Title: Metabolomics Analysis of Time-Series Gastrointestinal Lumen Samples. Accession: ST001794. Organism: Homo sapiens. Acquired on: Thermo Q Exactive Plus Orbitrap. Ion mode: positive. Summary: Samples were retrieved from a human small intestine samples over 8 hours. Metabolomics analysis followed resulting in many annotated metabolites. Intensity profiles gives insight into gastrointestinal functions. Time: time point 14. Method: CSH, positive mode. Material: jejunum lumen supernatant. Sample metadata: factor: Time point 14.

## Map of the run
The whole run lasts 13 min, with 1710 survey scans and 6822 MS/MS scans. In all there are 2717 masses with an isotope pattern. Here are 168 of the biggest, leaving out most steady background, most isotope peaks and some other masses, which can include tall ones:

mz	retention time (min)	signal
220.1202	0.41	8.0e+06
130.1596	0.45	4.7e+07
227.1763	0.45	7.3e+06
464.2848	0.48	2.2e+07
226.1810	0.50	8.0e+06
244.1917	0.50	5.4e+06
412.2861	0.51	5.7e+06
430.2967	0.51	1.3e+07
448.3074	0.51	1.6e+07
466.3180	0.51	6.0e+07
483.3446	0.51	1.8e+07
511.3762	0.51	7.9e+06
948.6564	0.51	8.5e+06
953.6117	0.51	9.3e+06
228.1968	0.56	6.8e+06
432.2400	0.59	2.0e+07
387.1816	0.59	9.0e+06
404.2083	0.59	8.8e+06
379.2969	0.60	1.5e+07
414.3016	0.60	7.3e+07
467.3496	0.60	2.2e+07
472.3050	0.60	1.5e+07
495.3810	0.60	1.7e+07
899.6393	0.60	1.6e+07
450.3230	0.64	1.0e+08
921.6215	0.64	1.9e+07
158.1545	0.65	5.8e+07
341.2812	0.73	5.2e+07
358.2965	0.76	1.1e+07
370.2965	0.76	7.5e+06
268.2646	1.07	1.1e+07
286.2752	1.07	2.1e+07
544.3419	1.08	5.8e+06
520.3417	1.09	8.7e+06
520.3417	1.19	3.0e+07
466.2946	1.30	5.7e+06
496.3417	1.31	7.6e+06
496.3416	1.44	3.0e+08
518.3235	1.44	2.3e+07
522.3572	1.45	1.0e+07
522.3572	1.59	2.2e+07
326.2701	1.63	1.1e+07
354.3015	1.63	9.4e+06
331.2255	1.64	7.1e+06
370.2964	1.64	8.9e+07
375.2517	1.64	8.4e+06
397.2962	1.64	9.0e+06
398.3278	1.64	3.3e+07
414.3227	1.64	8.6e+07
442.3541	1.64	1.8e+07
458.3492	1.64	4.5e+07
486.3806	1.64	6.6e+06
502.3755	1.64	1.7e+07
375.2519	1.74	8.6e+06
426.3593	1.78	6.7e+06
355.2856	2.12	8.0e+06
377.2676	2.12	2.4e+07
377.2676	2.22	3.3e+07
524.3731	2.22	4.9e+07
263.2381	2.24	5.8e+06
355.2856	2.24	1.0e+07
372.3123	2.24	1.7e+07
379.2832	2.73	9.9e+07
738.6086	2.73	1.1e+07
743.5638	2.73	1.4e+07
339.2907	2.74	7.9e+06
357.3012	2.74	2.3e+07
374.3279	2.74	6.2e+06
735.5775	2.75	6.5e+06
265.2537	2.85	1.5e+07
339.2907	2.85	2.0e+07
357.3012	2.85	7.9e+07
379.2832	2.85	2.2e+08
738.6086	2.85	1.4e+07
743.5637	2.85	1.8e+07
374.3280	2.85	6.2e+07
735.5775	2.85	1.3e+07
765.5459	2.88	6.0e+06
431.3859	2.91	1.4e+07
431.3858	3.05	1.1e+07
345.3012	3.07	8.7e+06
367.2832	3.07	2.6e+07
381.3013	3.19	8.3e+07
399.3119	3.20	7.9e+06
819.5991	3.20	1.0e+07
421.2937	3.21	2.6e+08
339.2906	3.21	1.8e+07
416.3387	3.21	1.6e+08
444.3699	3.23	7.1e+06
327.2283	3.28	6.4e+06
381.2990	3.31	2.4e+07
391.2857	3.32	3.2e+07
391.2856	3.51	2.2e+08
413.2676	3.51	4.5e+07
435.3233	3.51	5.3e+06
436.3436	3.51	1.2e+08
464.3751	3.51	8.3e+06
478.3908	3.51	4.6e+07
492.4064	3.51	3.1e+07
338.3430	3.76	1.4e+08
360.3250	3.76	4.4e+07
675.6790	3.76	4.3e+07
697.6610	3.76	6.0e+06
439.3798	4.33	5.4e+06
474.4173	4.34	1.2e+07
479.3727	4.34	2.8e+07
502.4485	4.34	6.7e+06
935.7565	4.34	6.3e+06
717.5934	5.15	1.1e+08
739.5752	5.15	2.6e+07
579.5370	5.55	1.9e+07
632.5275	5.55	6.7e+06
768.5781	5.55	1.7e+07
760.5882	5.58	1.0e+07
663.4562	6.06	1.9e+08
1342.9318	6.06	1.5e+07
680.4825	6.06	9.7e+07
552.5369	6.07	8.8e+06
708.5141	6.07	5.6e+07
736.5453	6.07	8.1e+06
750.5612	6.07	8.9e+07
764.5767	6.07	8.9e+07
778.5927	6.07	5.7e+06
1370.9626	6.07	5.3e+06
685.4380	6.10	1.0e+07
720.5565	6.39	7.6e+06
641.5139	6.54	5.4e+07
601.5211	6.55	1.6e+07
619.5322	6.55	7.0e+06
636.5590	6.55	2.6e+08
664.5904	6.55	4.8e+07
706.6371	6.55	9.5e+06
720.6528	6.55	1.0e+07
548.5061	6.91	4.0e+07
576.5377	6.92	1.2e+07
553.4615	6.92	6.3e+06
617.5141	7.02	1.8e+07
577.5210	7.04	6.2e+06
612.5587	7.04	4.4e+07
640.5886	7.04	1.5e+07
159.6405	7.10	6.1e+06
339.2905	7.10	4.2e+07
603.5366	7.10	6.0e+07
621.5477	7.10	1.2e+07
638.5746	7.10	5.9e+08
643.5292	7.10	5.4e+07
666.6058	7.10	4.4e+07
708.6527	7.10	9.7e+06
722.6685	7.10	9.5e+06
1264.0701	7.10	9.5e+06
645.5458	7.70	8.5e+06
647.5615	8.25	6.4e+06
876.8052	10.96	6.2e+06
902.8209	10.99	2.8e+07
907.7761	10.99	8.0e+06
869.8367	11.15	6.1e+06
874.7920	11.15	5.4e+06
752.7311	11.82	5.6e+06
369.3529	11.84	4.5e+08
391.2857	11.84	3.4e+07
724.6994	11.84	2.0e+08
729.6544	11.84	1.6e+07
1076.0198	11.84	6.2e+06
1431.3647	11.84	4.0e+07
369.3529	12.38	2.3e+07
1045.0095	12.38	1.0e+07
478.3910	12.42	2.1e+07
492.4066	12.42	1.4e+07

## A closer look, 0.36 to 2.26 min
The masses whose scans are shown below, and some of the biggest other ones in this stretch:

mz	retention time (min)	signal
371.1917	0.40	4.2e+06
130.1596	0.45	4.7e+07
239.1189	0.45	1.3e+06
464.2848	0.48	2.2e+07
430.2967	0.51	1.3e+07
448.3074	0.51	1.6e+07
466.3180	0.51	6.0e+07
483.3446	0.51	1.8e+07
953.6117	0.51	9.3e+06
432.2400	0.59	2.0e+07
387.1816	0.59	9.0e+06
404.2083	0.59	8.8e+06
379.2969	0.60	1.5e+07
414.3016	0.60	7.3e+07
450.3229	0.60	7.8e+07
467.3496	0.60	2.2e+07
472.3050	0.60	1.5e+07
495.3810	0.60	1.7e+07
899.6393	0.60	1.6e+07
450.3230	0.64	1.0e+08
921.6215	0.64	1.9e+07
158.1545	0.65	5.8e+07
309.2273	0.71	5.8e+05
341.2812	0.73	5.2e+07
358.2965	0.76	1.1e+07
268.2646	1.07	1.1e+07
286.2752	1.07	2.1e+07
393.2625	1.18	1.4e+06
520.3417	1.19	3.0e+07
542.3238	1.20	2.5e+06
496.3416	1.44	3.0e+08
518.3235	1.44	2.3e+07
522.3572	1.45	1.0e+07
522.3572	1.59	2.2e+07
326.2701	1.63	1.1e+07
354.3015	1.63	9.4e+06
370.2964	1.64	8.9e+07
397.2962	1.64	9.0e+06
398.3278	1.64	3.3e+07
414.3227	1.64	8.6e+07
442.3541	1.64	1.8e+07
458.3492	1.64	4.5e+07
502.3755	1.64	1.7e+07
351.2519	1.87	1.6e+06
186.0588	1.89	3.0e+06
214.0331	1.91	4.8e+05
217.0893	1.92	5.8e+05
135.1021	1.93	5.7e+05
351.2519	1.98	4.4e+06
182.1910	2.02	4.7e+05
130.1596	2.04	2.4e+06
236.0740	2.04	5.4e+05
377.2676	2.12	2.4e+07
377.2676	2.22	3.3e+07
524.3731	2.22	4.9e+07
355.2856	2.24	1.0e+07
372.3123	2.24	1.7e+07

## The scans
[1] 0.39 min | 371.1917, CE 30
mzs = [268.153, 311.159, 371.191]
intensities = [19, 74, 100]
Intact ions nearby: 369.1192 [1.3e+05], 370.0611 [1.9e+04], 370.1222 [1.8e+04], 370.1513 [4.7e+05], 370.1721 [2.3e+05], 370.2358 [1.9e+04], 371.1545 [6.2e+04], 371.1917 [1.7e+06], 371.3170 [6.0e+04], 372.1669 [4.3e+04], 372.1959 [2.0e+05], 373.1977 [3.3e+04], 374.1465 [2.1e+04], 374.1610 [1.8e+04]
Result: Ion formula probably C14H28N4NaO6+. This scan alone may not settle the call.
Peak assignments: 371.191 = C14H28N4NaO6+ (precursor) | 311.159 = C13H24N2NaO5+ (loss of CH4N2O) | 268.153 = C12H23NNaO4+ (loss of C2H5N3O2)

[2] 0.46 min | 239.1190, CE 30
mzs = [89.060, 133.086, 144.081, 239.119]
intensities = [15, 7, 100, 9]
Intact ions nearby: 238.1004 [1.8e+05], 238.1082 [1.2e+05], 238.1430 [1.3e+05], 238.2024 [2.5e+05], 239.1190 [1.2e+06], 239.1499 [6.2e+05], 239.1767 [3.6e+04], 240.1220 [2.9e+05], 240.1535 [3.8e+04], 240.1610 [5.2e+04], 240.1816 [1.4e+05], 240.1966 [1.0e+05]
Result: Ion formula probably C15H15N2O+.
Ranked candidates for C15H14N2O [M+H]+: O=c1ccccn1CCc1c[nH]c2ccccc12 (in silico), p=11% | 1-[2-(1H-indol-3-yl)ethyl]pyrrole-2-carbaldehyde, O=Cc1cccn1CCc1c[nH]c2ccccc12, p=5% | something else, p=84%
Peak assignments: 239.119 = C15H15N2O+ (precursor) | 144.081 = C10H10N+ (loss of C5H5NO)

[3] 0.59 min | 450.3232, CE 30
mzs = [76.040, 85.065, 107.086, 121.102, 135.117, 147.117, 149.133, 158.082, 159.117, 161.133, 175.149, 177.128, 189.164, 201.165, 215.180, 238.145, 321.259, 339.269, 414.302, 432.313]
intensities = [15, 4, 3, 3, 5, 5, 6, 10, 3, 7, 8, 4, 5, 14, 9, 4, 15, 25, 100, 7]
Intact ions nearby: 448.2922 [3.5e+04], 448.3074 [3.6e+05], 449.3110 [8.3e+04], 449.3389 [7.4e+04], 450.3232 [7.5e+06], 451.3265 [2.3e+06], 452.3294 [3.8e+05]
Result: C26H43NO5, seen as [M+H]+. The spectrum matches Glycoursodeoxycholic acid, CC(CCC(=O)NCC(=O)O)C1CCC2C3C(O)CC4CC(O)CCC4(C)C3CCC12C (MSI level 2). Could also be glycodeoxycholic acid (CC(CCC(=O)NCC(=O)O)C1CCC2C3CCC4CC(O)CCC4(C)C3CC(O)C12C). Class: Steroids and steroid derivatives.
Peak assignments: 432.313 = C26H42NO4+ (loss of H2O) | 414.302 = C26H40NO3+ (loss of 2 H2O) | 339.269 = C24H35O+ | 321.259 = C24H33+ | 238.145 = C13H20NO3+ | 215.180 = C16H23+ | 201.165 = C15H21+ | 189.164 = C14H21+ | 177.128 = C12H17O+ | 175.149 = C13H19+ | 161.133 = C12H17+ | 159.117 = C12H15+ | 158.082 = C7H12NO3+ | 149.133 = C11H17+ | 147.117 = C11H15+ | 135.117 = C10H15+ | 121.102 = C9H13+ | 107.086 = C8H11+ | 85.065 = C5H9O+ | 76.040 = C2H6NO2+

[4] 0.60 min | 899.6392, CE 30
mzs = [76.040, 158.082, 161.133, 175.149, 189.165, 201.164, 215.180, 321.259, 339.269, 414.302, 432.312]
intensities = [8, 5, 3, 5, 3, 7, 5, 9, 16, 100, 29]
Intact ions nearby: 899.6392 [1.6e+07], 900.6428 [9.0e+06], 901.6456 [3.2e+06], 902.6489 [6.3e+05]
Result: Comes out with scan 3, and together they fit one molecule, C26H43NO5, as [M+H]+ there and [2M+H]+ here. The ion is then C52H87N2O10+.
Peak assignments: 432.312 = C26H42NO4+ | 414.302 = C26H40NO3+ | 339.269 = C24H35O+ | 321.259 = C24H33+ | 215.180 = C16H23+ | 201.164 = C15H21+ | 175.149 = C13H19+ | 158.082 = C7H12NO3+ | 76.040 = C2H6NO2+

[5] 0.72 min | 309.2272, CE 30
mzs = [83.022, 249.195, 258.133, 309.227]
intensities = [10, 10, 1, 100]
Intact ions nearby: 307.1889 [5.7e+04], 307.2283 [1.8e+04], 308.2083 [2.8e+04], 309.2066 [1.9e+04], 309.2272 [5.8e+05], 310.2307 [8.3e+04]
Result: Ion formula probably C15H33O6+. Possibly formed in the source.

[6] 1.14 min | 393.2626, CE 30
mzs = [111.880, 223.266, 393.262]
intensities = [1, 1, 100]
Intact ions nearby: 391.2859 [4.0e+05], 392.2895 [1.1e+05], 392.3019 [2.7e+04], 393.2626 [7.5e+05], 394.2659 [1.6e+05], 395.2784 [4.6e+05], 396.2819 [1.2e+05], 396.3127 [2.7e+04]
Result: Ion formula C21H38NaO5+; adduct and structure open. This ion alone may not settle the call.

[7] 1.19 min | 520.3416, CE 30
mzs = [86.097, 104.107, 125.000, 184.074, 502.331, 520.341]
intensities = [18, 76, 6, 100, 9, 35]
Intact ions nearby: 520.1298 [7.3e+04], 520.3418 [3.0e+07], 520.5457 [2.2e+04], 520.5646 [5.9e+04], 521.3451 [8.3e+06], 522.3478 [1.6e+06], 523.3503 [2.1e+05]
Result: Level 3: LPC 18:2 | C26H50NO7P | [M+H]+.
Peak assignments: 520.341 = C26H51NO7P+ (precursor) | 502.331 = C26H49NO6P+ (loss of H2O) | 184.074 = C5H15NO4P+ | 125.000 = C2H6O4P+ | 104.107 = C5H14NO+ | 86.097 = C5H12N+

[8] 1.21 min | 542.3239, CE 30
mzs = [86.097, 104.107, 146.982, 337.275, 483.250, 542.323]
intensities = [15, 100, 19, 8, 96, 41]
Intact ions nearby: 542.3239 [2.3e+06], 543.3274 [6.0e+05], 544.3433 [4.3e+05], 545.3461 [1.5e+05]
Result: Elutes with scan 7, and together they fit one molecule, C26H50NO7P, as [M+H]+ there and [M+Na]+ here. That would make the ion C26H50NNaO7P+.
Peak assignments: 542.323 = C26H50NNaO7P+ (precursor) | 483.250 = C23H41NaO7P+ (loss of C3H9N) | 337.275 = C21H37O3+ | 146.982 = C2H5NaO4P+ | 104.107 = C5H14NO+ | 86.097 = C5H12N+

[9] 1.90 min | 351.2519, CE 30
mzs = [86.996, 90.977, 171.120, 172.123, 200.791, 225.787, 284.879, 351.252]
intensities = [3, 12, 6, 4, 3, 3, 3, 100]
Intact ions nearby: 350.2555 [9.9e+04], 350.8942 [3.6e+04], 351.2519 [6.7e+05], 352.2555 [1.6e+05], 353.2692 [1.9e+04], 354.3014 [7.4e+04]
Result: Ion formula C19H36NaO4+; adduct and structure open. This ion alone may not settle the call.

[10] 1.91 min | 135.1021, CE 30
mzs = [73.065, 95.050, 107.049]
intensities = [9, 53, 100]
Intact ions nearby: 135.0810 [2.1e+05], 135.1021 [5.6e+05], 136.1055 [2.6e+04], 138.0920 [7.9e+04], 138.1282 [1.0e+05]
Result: Ion formula C6H15O3+; adduct and structure open. This scan alone may not settle the call. Some main peaks are unassigned, so the spectrum may be mixed.

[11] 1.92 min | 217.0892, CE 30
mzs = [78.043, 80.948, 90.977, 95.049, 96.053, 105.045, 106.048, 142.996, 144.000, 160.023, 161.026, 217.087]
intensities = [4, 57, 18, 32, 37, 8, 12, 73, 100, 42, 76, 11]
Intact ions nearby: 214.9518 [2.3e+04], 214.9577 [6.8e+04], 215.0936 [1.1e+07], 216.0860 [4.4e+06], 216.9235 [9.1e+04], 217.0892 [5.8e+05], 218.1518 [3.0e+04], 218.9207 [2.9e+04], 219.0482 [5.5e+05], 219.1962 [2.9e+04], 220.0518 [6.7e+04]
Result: Losses from the precursor: C4H8 to 161.026. Low-mass fragments fit 95.049 C6H7O+. Formula: undetermined. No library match.

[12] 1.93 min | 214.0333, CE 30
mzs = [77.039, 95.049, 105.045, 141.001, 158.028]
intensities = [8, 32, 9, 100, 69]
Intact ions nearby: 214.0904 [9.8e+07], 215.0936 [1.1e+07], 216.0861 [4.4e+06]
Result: Formula: undetermined. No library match. The spectrum may be mixed.

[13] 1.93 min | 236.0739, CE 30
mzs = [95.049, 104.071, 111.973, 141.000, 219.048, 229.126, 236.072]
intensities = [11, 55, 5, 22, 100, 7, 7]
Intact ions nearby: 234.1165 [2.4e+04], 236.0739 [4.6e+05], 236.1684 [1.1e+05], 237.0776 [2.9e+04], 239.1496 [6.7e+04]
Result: Losses from the precursor: NH3 to 219.048. Low-mass fragments fit 104.071 C4H10NO2+, 95.049 C6H7O+. Formula: undetermined. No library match.

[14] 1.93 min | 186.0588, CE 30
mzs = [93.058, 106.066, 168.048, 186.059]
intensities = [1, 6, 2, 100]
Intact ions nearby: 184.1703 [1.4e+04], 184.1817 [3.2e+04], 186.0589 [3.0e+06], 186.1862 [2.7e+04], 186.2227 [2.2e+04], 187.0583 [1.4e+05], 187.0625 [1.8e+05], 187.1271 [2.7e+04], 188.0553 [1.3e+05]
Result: Ion formula probably C8H12NO2S+. This spectrum alone may not be enough to confirm it.
Peak assignments: 186.059 = C8H12NO2S+ (precursor) | 168.048 = C8H10NOS+ (loss of H2O) | 106.066 = C7H8N+ (loss of CH4O2S) | 93.058 = C6H7N+•

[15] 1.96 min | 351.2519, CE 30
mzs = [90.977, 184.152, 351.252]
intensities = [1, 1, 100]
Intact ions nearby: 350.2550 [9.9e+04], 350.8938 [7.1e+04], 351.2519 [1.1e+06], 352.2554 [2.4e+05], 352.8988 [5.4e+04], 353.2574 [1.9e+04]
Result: Ion formula C19H36NaO4+; adduct and structure open. This ion alone may not settle the call.

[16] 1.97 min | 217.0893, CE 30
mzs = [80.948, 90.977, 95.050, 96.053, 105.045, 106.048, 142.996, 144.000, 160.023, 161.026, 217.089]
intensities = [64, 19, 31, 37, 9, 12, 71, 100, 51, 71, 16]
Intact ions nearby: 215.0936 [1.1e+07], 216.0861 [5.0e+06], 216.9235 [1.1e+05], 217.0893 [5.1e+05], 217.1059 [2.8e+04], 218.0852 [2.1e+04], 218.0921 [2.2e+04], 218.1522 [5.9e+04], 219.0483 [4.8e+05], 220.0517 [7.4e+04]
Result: Losses from the precursor: C4H8 to 161.026. Low-mass fragments fit 95.050 C6H7O+. Formula: undetermined. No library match.

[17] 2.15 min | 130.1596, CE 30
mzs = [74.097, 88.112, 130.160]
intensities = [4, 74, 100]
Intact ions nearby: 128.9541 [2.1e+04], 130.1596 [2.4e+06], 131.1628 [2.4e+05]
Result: Ion formula C8H20N+; adduct and structure open. Class: Organonitrogen compounds.
Peak assignments: 130.160 = C8H20N+ (precursor) | 88.112 = C5H14N+ (loss of C3H6) | 74.097 = C4H12N+ (loss of C4H8)

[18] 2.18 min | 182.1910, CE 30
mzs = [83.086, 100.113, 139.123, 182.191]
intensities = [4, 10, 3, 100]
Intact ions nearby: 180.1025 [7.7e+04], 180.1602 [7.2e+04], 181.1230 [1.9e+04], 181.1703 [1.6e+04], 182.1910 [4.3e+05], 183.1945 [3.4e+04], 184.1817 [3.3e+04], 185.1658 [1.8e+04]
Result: Ion formula C12H24N+; adduct and structure open.
Peak assignments: 182.191 = C12H24N+ (precursor) | 100.113 = C6H14N+ (loss of C6H10) | 83.086 = C6H11+ (loss of C6H13N)

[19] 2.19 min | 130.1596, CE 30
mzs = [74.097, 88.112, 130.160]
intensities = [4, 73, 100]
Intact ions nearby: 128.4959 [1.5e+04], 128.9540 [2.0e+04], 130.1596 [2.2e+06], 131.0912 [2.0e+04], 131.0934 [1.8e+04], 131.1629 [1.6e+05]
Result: Ion formula C8H20N+; adduct and structure open. Class: Organonitrogen compounds.
Peak assignments: 130.160 = C8H20N+ (precursor) | 88.112 = C5H14N+ (loss of C3H6) | 74.097 = C4H12N+ (loss of C4H8)

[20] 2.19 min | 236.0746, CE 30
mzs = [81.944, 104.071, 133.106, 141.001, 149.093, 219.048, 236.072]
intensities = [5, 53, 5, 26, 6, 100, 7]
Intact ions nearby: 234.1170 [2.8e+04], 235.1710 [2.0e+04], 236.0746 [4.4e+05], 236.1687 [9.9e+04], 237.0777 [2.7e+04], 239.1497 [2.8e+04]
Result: Ion formula C12H14NO2S+; adduct and structure open. This ion alone may not settle the call.
Peak assignments: 219.048 = C12H11O2S+ (loss of NH3) | 141.001 = C6H5O2S+ (loss of C6H9N)

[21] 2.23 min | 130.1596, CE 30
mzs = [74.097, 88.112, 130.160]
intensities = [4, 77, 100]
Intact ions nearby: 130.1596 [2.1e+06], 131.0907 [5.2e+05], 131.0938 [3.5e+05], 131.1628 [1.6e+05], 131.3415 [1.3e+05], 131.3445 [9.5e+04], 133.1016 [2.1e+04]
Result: Ion formula C8H20N+; adduct and structure open. Class: Organonitrogen compounds.
Peak assignments: 130.160 = C8H20N+ (precursor) | 88.112 = C5H14N+ (loss of C3H6) | 74.097 = C4H12N+ (loss of C4H8)

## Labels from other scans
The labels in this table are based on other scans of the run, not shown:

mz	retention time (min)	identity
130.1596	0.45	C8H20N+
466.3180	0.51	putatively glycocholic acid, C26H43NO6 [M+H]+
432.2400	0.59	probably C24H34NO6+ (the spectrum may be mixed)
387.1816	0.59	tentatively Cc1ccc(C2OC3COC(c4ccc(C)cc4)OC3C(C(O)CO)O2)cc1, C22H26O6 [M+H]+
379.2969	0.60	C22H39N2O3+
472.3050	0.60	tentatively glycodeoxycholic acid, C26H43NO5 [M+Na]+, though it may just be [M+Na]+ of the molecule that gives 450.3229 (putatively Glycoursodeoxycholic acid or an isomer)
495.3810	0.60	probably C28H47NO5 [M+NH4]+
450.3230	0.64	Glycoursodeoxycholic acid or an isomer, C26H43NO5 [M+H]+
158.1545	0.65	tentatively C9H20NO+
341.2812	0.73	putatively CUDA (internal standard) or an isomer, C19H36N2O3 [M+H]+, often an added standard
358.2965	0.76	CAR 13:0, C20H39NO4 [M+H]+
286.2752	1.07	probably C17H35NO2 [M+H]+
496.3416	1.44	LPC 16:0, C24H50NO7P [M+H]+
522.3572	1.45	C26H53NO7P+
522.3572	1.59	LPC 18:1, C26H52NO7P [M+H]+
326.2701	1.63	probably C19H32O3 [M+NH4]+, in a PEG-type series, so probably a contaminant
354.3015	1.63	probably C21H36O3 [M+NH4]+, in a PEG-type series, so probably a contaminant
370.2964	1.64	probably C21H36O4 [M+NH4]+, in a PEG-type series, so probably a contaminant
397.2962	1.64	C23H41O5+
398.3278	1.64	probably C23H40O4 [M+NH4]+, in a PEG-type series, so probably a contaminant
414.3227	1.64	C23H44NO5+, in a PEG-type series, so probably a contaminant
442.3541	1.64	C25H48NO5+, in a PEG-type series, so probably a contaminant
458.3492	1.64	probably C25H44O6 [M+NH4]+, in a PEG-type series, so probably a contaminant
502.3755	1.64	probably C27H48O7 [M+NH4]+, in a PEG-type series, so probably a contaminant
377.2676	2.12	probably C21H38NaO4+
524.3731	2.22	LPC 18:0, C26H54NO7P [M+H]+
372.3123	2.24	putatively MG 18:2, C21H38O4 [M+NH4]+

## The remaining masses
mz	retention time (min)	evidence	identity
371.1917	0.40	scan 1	tentatively C14H28N4NaO6+
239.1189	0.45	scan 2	tentatively C15H15N2O+
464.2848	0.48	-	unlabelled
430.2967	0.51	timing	probably [M+H-2H2O]+ of the molecule that gives 466.3180 (putatively glycocholic acid)
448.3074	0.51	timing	probably [M+H-H2O]+ of the molecule that gives 466.3180 (putatively glycocholic acid)
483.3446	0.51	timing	probably [M+NH4]+ of the molecule that gives 466.3180 (putatively glycocholic acid)
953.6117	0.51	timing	probably [2M+Na]+ of the molecule that gives 466.3180 (putatively glycocholic acid)
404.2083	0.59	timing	probably [M+NH4]+ of the molecule that gives 387.1816 (C22H26O6)
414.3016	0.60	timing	probably [M+H-2H2O]+ of the molecule that gives 450.3229 (putatively Glycoursodeoxycholic acid or an isomer)
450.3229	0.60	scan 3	putatively Glycoursodeoxycholic acid or an isomer, C26H43NO5 [M+H]+
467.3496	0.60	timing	probably [M+NH4]+ of the molecule that gives 450.3229 (putatively Glycoursodeoxycholic acid or an isomer)
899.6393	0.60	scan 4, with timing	probably [2M+H]+ of the molecule that gives 450.3229 (putatively Glycoursodeoxycholic acid or an isomer)
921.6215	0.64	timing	probably [2M+Na]+ of the molecule that gives 450.3230 (Glycoursodeoxycholic acid or an isomer)
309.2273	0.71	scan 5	tentatively C15H33O6+
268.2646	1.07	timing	probably [M+H-H2O]+ of the molecule that gives 286.2752 (C17H35NO2)
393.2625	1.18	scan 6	probably C21H38NaO5+
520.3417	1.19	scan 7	LPC 18:2, C26H50NO7P [M+H]+
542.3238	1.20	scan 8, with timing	probably [M+Na]+ of the molecule that gives 520.3417 (LPC 18:2)
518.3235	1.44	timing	probably [M+Na]+ of the molecule that gives 496.3416 (LPC 16:0)
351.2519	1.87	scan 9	probably C19H36NaO4+
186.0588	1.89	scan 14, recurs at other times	tentatively C8H12NO2S+ (perhaps background, or a peak's tail)
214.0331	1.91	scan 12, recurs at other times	unlabelled (perhaps background, or a peak's tail)
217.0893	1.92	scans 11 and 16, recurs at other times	unlabelled (perhaps background, or a peak's tail)
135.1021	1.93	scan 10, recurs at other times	probably C6H15O3+ (the spectrum may be mixed) (perhaps background, or a peak's tail)
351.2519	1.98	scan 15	probably C19H36NaO4+
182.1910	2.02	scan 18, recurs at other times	C12H24N+ (perhaps background, or a peak's tail)
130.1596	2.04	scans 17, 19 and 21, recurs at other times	C8H20N+ (perhaps background, or a peak's tail)
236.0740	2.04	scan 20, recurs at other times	probably C12H14NO2S+ (perhaps background, or a peak's tail)
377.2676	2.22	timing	probably [M+Na]+ of the molecule that gives 372.3123 (putatively MG 18:2)
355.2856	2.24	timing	probably [M+H]+ of the molecule that gives 372.3123 (putatively MG 18:2)

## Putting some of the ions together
- At 0.51 min, 5 masses probably come from one molecule, putatively glycocholic acid (C26H43NO6): 466.3180 [M+H]+, 483.3446 [M+NH4]+, 448.3074 [M+H-H2O]+, 430.2967 [M+H-2H2O]+ and 953.6117 [2M+Na]+.
- At 0.59 min, 2 masses probably come from one molecule, tentatively Cc1ccc(C2OC3COC(c4ccc(C)cc4)OC3C(C(O)CO)O2)cc1 (C22H26O6): 387.1816 [M+H]+ and 404.2083 [M+NH4]+.
- At 0.60 min, 4 masses probably come from one molecule, putatively Glycoursodeoxycholic acid or an isomer (C26H43NO5): 450.3229 [M+H]+, 467.3496 [M+NH4]+, 414.3016 [M+H-2H2O]+ and 899.6393 [2M+H]+.
- At 0.64 min, 2 masses probably come from one molecule, Glycoursodeoxycholic acid or an isomer (C26H43NO5): 450.3230 [M+H]+ and 921.6215 [2M+Na]+.
- At 1.07 min, 2 masses probably come from one molecule, C17H35NO2: 286.2752 [M+H]+ and 268.2646 [M+H-H2O]+.
- At 1.19 min, 2 masses probably come from one molecule, LPC 18:2 (C26H50NO7P): 520.3417 [M+H]+ and 542.3238 [M+Na]+.
- At 1.44 min, 2 masses probably come from one molecule, LPC 16:0 (C24H50NO7P): 496.3416 [M+H]+ and 518.3235 [M+Na]+.
- At 2.24 min, 3 masses probably come from one molecule, putatively MG 18:2 (C21H38O4): 372.3123 [M+NH4]+, 355.2856 [M+H]+ and 377.2676 [M+Na]+.